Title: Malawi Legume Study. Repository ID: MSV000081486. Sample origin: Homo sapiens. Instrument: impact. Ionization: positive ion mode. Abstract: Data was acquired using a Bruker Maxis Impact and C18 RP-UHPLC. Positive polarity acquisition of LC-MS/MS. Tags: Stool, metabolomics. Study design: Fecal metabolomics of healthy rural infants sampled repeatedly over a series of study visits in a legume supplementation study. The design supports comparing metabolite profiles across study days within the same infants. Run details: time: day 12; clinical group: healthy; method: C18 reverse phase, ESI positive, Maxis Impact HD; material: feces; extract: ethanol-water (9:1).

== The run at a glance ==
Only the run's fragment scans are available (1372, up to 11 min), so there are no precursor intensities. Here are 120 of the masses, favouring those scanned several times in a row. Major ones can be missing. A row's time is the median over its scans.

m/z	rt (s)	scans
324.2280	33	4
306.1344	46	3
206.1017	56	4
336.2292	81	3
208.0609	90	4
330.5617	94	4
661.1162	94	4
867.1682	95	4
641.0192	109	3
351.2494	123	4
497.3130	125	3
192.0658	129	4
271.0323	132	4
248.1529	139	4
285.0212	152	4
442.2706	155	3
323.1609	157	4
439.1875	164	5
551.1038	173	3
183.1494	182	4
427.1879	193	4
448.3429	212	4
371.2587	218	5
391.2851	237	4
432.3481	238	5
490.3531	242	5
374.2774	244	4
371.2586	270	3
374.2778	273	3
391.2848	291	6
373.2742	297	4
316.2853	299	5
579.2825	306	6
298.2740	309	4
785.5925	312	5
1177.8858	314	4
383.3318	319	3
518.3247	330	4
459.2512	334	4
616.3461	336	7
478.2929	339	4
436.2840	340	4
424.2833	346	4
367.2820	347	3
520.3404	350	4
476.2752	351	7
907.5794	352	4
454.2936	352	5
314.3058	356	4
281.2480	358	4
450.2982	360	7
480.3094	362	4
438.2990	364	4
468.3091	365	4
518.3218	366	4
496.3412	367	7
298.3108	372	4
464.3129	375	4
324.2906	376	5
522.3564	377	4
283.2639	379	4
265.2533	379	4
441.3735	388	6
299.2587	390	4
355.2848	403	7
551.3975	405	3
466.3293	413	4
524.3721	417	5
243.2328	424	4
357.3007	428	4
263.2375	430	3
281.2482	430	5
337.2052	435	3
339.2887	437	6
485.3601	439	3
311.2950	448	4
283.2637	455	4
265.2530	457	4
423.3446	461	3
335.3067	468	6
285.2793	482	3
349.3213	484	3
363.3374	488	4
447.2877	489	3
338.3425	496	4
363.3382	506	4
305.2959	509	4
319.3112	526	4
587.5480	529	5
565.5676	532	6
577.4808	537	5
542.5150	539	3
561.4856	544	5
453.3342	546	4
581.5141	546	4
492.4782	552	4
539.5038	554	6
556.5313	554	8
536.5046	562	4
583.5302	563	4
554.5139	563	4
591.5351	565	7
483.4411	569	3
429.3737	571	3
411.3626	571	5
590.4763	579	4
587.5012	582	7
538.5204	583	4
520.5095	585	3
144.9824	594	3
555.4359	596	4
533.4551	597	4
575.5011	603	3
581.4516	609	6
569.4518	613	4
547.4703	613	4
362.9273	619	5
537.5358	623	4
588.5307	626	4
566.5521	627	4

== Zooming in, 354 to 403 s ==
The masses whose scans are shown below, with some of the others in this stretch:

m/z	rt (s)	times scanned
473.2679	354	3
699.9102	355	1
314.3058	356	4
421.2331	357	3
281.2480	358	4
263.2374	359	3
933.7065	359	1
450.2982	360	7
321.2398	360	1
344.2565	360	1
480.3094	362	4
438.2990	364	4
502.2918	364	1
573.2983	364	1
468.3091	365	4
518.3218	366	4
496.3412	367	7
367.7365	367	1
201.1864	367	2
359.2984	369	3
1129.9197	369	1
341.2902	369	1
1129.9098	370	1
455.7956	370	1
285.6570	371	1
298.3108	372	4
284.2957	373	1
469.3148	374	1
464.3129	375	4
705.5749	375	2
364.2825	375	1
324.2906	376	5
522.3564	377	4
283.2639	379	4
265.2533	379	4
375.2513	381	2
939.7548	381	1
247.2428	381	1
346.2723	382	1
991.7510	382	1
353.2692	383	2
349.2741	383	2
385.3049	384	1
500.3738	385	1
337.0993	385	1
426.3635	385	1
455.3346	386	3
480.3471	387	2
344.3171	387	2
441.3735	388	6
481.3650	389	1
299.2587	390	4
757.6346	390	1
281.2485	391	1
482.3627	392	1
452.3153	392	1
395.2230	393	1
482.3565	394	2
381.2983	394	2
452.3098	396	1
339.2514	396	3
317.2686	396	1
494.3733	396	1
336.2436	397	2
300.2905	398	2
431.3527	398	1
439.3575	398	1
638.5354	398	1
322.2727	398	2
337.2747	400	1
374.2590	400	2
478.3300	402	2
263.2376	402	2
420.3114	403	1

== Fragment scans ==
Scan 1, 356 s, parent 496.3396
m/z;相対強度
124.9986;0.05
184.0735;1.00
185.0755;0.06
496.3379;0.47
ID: Ion formula C24H51NO7P+; adduct and structure open. (p = 0.99).
Annotated peaks: 496.3379: C24H51NO7P+ precursor; 184.0735: C5H15NO4P+

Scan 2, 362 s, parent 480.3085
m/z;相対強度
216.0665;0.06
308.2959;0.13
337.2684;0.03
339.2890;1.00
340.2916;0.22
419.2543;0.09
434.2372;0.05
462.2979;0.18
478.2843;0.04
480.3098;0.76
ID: Fragments are those of a lysophosphatidylethanolamine. Mass fits LPE 18:1, C23H46NO7P, as [M+H]+.
Annotated peaks: 480.3098: C23H47NO7P+ precursor; 462.2979: C23H45NO6P+; 419.2543: C21H40O6P+; 339.2890: C21H39O3+

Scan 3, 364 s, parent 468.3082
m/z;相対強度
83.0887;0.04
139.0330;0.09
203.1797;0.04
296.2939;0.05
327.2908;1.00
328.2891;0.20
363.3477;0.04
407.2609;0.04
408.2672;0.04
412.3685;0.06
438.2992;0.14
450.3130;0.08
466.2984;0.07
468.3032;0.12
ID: [M+H]+ of LPE 17:0, C22H46NO7P (rule-based lipid annotation).
Annotated peaks: 468.3032: C22H47NO7P+ precursor; 438.2992: C21H45NO6P+; 296.2939: C19H38NO+; 203.1797: C15H23+

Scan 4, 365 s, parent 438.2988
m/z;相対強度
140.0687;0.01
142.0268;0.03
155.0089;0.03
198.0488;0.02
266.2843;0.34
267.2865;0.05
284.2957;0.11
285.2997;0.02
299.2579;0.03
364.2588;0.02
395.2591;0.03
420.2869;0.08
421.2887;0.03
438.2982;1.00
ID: Ion formula C21H45NO6P+; adduct and structure open. (p = 0.99). Likely class: Glycerophospholipids. Possibly formed in the source.
Annotated peaks: 438.2982: C21H45NO6P+ precursor; 420.2869: C21H43NO5P+; 299.2579: C18H35O3+; 266.2843: C18H36N+; 142.0268: C2H9NO4P+

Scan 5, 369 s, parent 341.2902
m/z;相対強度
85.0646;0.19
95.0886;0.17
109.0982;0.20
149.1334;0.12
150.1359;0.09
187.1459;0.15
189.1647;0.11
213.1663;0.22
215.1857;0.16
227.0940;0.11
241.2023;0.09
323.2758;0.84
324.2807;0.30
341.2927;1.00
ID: By mass alone: 85.0646 C5H9O+.

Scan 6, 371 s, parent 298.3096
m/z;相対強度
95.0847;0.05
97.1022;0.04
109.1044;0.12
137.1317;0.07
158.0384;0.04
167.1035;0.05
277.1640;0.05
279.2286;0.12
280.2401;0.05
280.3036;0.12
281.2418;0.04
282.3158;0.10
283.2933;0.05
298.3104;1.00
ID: Ion formula C19H40NO+; adduct and structure open. This scan alone may not settle the call.

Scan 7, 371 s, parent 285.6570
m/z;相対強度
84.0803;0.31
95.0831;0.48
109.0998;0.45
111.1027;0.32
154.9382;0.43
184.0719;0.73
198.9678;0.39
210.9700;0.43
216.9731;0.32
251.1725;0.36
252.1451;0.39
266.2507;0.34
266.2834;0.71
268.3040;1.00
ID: By mass alone: 84.0803 C5H10N+.

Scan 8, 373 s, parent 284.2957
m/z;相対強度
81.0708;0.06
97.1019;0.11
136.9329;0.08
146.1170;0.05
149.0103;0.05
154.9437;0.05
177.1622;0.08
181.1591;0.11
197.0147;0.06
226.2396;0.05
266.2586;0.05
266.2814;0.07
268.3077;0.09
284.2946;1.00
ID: Tentative composition C18H38NO+.

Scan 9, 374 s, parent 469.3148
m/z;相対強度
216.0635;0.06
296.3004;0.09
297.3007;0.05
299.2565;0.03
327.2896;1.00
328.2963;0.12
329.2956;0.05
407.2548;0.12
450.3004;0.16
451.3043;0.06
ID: Tentative composition C22H47NO7P+. What was isolated is the M+1 isotope of that ion. (p = 0.83)

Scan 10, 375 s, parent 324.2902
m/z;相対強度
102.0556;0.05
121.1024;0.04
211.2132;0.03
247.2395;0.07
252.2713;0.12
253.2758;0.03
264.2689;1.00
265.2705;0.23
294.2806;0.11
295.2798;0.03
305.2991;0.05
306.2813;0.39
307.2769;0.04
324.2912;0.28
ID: Ion formula C20H38NO2+; adduct and structure open. This scan alone may not settle the call. (p = 0.96).
Annotated peaks: 324.2912: C20H38NO2+ precursor; 264.2689: C18H34N+; 102.0556: C4H8NO2+

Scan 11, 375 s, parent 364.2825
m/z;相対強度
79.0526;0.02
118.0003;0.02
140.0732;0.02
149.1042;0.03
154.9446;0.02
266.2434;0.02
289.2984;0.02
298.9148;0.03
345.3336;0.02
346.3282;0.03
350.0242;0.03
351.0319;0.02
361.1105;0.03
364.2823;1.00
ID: Ion formula C20H39NNaO3+; adduct and structure open. Another ion of the same compound would help confirm this.

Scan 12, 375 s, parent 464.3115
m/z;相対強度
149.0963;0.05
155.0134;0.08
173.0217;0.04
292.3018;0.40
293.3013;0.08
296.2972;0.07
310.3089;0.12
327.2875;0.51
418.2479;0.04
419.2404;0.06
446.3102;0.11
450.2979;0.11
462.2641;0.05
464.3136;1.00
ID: By mass alone: 149.0963 C10H13O+.

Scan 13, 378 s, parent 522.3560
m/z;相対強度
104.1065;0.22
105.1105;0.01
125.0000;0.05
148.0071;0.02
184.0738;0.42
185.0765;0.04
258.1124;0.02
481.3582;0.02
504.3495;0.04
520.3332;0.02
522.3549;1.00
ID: lysophosphatidylcholine; LPC 18:1; C26H52NO7P; [M+H]+. Double-bond position and branching are not determined.
Annotated peaks: 522.3549: C26H53NO7P+ precursor; 184.0738: C5H15NO4P+; 125.0000: C2H6O4P+; 104.1065: C5H14NO+

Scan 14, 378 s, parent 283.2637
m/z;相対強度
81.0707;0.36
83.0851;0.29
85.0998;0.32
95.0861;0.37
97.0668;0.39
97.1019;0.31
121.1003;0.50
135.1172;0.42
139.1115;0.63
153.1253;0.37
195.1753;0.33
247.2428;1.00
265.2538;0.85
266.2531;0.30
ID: Ion formula C18H35O2+; adduct and structure open. This scan alone may not settle the call.

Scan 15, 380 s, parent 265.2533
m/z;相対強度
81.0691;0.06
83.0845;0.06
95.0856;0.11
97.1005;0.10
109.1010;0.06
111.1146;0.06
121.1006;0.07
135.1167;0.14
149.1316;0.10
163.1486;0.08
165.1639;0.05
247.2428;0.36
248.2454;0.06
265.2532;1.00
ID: Ion formula C18H33O+; adduct and structure open. (p = 1.00).
Annotated peaks: 265.2532: C18H33O+ precursor; 165.1639: C12H21+; 163.1486: C12H19+; 149.1316: C11H17+; 135.1167: C10H15+; 121.1006: C9H13+; 109.1010: C8H13+; 97.1005: C7H13+; 95.0856: C7H11+; 83.0845: C6H11+; 81.0691: C6H9+

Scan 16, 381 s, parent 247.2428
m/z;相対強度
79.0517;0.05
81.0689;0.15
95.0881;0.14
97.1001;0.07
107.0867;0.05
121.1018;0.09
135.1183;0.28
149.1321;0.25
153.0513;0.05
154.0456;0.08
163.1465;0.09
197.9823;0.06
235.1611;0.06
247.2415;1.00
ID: Tentative composition C18H31+.

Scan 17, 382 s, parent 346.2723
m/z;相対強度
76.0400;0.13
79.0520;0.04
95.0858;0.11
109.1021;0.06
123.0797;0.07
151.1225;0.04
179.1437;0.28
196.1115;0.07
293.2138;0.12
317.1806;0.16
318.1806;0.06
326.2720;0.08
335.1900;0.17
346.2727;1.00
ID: Ion formula C20H37NNaO2+; adduct and structure open. Another ion of the same compound would help confirm this.

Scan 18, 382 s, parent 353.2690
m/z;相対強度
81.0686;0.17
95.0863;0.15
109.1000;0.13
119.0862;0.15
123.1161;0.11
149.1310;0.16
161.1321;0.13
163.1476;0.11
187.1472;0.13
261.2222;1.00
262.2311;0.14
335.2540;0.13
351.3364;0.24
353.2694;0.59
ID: Ion formula C21H37O4+; adduct and structure open.

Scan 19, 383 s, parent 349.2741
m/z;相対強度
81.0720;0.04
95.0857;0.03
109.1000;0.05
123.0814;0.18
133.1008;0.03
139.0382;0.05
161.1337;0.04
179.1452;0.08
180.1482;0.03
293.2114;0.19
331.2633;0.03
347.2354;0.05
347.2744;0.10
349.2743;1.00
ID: Ion formula C22H37O3+; adduct and structure open.

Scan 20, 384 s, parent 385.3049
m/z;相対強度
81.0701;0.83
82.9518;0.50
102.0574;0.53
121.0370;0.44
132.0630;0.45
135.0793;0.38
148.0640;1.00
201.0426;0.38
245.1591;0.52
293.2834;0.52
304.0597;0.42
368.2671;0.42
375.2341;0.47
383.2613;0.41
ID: By mass alone: 81.0701 C6H9+.

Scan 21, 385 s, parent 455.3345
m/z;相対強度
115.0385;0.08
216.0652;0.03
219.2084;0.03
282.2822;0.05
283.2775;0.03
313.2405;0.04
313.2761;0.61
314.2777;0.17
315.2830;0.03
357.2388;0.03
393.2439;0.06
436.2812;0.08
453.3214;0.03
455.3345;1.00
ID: Tentative composition C24H48NaO6+. This scan alone may not settle the call.

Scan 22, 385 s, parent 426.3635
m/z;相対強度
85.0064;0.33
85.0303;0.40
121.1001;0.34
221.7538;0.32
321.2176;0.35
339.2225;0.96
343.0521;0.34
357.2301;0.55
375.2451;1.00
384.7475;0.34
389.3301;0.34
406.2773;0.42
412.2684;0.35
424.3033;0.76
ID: No confident match or formula.

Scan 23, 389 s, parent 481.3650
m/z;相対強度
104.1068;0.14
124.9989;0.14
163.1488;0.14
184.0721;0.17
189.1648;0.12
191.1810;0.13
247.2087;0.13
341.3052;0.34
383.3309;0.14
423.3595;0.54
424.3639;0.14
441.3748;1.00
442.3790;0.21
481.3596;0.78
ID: By mass alone: 104.1068 C5H14NO+.

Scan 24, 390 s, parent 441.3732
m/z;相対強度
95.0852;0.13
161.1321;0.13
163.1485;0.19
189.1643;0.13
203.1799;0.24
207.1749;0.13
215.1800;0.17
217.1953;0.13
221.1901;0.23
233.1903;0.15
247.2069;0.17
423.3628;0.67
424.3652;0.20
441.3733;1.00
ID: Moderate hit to Soyaspongenol C, CC1(C)C=CC2(C)CCC3(C)C(=CCC4C5(C)CCC(O)C(C)(CO)C5CCC43C)C2C1; C30H48O2 as [M+H]+. The formula is firmer than the structure.
Annotated peaks: 441.3733: C30H49O2+ precursor; 423.3628: C30H47O+; 233.1903: C16H25O+; 221.1901: C15H25O+; 217.1953: C16H25+; 215.1800: C16H23+; 203.1799: C15H23+; 189.1643: C14H21+; 163.1485: C12H19+; 161.1321: C12H17+; 95.0852: C7H11+

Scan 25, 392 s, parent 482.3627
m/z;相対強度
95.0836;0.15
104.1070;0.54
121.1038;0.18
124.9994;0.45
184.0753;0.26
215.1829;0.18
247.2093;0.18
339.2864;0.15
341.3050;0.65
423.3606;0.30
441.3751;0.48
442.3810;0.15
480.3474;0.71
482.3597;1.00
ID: Ion formula C24H53NO6P+; adduct and structure open. This scan alone may not settle the call.

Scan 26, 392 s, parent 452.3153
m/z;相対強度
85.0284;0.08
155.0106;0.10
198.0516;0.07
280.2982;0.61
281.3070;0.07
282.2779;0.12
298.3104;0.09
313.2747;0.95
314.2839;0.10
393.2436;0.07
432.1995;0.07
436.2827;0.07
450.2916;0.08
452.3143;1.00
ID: Tentative composition C22H47NO6P+. (p = 0.55). Likely class: Glycerophospholipids.
Chance of each structure for C22H46NO6P [M+H]+: CCCCCCCCCCCCCCCC(=O)OCC(O)COP(C)(=O)OCCN 0.32; not listed 0.68
Annotated peaks: 452.3143: C22H47NO6P+ precursor; 436.2827: C21H43NO6P+; 313.2747: C19H37O3+; 298.3104: C19H40NO+; 282.2779: C18H36NO+; 280.2982: C19H38N+; 198.0516: C5H13NO5P+; 155.0106: C3H8O5P+; 85.0284: C4H5O2+

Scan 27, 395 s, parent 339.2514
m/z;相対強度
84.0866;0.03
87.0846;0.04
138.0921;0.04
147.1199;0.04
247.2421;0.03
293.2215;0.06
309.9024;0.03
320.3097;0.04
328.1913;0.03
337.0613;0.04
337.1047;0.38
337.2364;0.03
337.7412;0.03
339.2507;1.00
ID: Tentative composition C18H36NaO4+. This scan alone may not settle the call.

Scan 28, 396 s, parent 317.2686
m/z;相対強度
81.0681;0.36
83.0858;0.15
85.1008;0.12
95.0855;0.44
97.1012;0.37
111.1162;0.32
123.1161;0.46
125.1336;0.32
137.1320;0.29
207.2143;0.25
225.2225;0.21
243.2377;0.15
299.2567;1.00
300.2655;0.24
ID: [M+H]+ of MG 15:0, C18H36O4. (p = 0.92).
Annotated peaks: 299.2567: C18H35O3+; 137.1320: C10H17+; 123.1161: C9H15+; 111.1162: C8H15+; 97.1012: C7H13+; 95.0855: C7H11+; 85.1008: C6H13+; 83.0858: C6H11+

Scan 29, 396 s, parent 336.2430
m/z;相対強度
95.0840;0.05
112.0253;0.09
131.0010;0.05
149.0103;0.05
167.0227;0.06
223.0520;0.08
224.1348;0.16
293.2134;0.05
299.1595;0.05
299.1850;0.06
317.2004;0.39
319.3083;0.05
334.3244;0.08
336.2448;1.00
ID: Unknown.

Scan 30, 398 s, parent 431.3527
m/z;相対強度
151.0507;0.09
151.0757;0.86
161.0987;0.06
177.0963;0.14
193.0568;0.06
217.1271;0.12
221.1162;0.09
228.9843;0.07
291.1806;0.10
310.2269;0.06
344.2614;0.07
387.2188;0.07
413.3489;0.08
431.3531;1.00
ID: Tentative composition C28H47O3+. (p = 0.80).
Annotated peaks: 431.3531: C28H47O3+ precursor; 221.1162: C13H17O3+; 151.0757: C9H11O2+

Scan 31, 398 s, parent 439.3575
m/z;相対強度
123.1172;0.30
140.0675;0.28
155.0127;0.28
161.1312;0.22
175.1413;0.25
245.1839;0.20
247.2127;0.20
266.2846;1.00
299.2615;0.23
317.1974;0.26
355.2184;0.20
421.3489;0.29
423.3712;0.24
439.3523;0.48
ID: Tentative composition C30H47O2+. Some main peaks are unassigned, so the spectrum may be mixed.

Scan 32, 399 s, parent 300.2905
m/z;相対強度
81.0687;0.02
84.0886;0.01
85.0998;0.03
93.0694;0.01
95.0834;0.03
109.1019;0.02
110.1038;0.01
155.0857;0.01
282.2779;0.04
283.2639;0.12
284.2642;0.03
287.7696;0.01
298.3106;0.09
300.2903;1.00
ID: [M+H]+ of C18H37NO2; probably Palmitoylethanolamide, CCCCCCCCCCCCCCCC(=O)NCCO or a near isomer.

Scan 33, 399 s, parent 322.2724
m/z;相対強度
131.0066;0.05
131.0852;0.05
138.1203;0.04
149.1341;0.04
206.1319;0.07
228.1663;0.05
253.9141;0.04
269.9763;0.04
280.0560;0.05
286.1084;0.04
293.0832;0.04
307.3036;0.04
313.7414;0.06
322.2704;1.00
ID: Elutes with scan 32, and the two masses fit one molecule, C18H37NO2, as [M+H]+ there and [M+Na]+ here. So this ion is probably C18H37NNaO2+.

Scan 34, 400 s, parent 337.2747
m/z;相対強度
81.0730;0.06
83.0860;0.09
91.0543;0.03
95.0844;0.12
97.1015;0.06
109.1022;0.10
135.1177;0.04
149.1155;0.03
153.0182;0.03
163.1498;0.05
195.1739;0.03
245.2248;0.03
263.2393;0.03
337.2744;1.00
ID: Ion formula C21H37O3+; adduct and structure open. Possibly formed in the source.

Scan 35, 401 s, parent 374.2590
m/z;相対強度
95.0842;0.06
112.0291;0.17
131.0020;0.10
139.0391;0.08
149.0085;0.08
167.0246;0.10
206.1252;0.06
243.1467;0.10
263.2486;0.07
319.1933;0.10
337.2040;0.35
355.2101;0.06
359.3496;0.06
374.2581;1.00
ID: By mass alone: 139.0391 C7H7O3+.

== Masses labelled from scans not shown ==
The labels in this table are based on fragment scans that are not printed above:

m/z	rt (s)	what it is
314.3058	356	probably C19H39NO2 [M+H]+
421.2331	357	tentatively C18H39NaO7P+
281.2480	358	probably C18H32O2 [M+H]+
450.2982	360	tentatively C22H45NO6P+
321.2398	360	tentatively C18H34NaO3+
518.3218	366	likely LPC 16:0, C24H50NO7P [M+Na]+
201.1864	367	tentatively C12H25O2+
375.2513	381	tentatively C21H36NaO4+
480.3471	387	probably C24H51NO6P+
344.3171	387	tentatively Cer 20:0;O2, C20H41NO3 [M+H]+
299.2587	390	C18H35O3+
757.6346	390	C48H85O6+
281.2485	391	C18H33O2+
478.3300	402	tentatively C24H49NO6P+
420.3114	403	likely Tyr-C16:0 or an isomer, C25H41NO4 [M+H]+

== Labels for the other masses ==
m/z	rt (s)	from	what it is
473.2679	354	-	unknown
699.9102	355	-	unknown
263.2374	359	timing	probably [M+H-H2O]+ of the molecule that gives 281.2480 (C18H32O2)
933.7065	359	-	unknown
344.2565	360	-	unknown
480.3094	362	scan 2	LPE 18:1, C23H46NO7P [M+H]+
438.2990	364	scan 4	C21H45NO6P+
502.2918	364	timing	probably [M+Na]+ of the molecule that gives 480.3094 (LPE 18:1)
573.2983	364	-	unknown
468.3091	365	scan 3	LPE 17:0, C22H46NO7P [M+H]+
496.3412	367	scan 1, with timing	probably [M+H]+ of the molecule that gives 518.3218 (likely LPC 16:0)
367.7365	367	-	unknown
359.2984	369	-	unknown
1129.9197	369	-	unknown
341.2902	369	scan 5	unknown
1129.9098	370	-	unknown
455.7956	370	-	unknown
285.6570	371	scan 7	unknown
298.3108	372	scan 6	probably C19H40NO+
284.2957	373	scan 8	tentatively C18H38NO+
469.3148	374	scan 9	perhaps an isotope peak of C22H47NO7P+
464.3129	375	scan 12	unknown
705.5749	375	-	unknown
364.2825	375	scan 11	probably C20H39NNaO3+
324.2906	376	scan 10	probably C20H38NO2+
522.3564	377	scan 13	LPC 18:1, C26H52NO7P [M+H]+
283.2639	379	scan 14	probably C18H35O2+
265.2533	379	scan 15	C18H33O+
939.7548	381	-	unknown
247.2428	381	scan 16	tentatively C18H31+
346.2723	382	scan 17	probably C20H37NNaO2+
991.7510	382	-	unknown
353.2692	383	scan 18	probably C21H37O4+
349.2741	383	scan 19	probably C22H37O3+
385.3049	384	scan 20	unknown
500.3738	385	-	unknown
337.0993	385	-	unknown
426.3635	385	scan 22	unknown
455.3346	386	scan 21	tentatively C24H48NaO6+
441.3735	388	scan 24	tentatively Soyaspongenol C or an isomer, C30H48O2 [M+H]+
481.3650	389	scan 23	unknown
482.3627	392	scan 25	probably C24H53NO6P+
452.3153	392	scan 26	tentatively C22H47NO6P+
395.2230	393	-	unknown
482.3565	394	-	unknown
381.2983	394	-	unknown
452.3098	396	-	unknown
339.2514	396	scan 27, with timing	probably [M+Na]+ of the molecule that gives 317.2686 (MG 15:0)
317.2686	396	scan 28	MG 15:0, C18H36O4 [M+H]+
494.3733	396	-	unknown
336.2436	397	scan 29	unknown
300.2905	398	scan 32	likely Palmitoylethanolamide or an isomer, C18H37NO2 [M+H]+
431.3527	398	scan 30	tentatively C28H47O3+
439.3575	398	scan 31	tentatively C30H47O2+ (the spectrum may be mixed)
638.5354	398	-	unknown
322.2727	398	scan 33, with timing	probably [M+Na]+ of the molecule that gives 300.2905 (likely Palmitoylethanolamide or an isomer)
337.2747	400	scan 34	probably C21H37O3+
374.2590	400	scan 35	unknown
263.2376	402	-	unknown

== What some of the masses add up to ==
- At 358 s, 2 masses probably come from one molecule, C18H32O2: 281.2480 [M+H]+ and 263.2374 [M+H-H2O]+.
- At 362 s, 2 masses probably come from one molecule, LPE 18:1 (C23H46NO7P): 480.3094 [M+H]+ and 502.2918 [M+Na]+.
- At 366 s, 2 masses probably come from one molecule, likely LPC 16:0 (C24H50NO7P): 518.3218 [M+Na]+ and 496.3412 [M+H]+.
- At 396 s, 2 masses probably come from one molecule, MG 15:0 (C18H36O4): 317.2686 [M+H]+ and 339.2514 [M+Na]+.
- At 398 s, 2 masses probably come from one molecule, likely Palmitoylethanolamide or an isomer (C18H37NO2): 300.2905 [M+H]+ and 322.2727 [M+Na]+.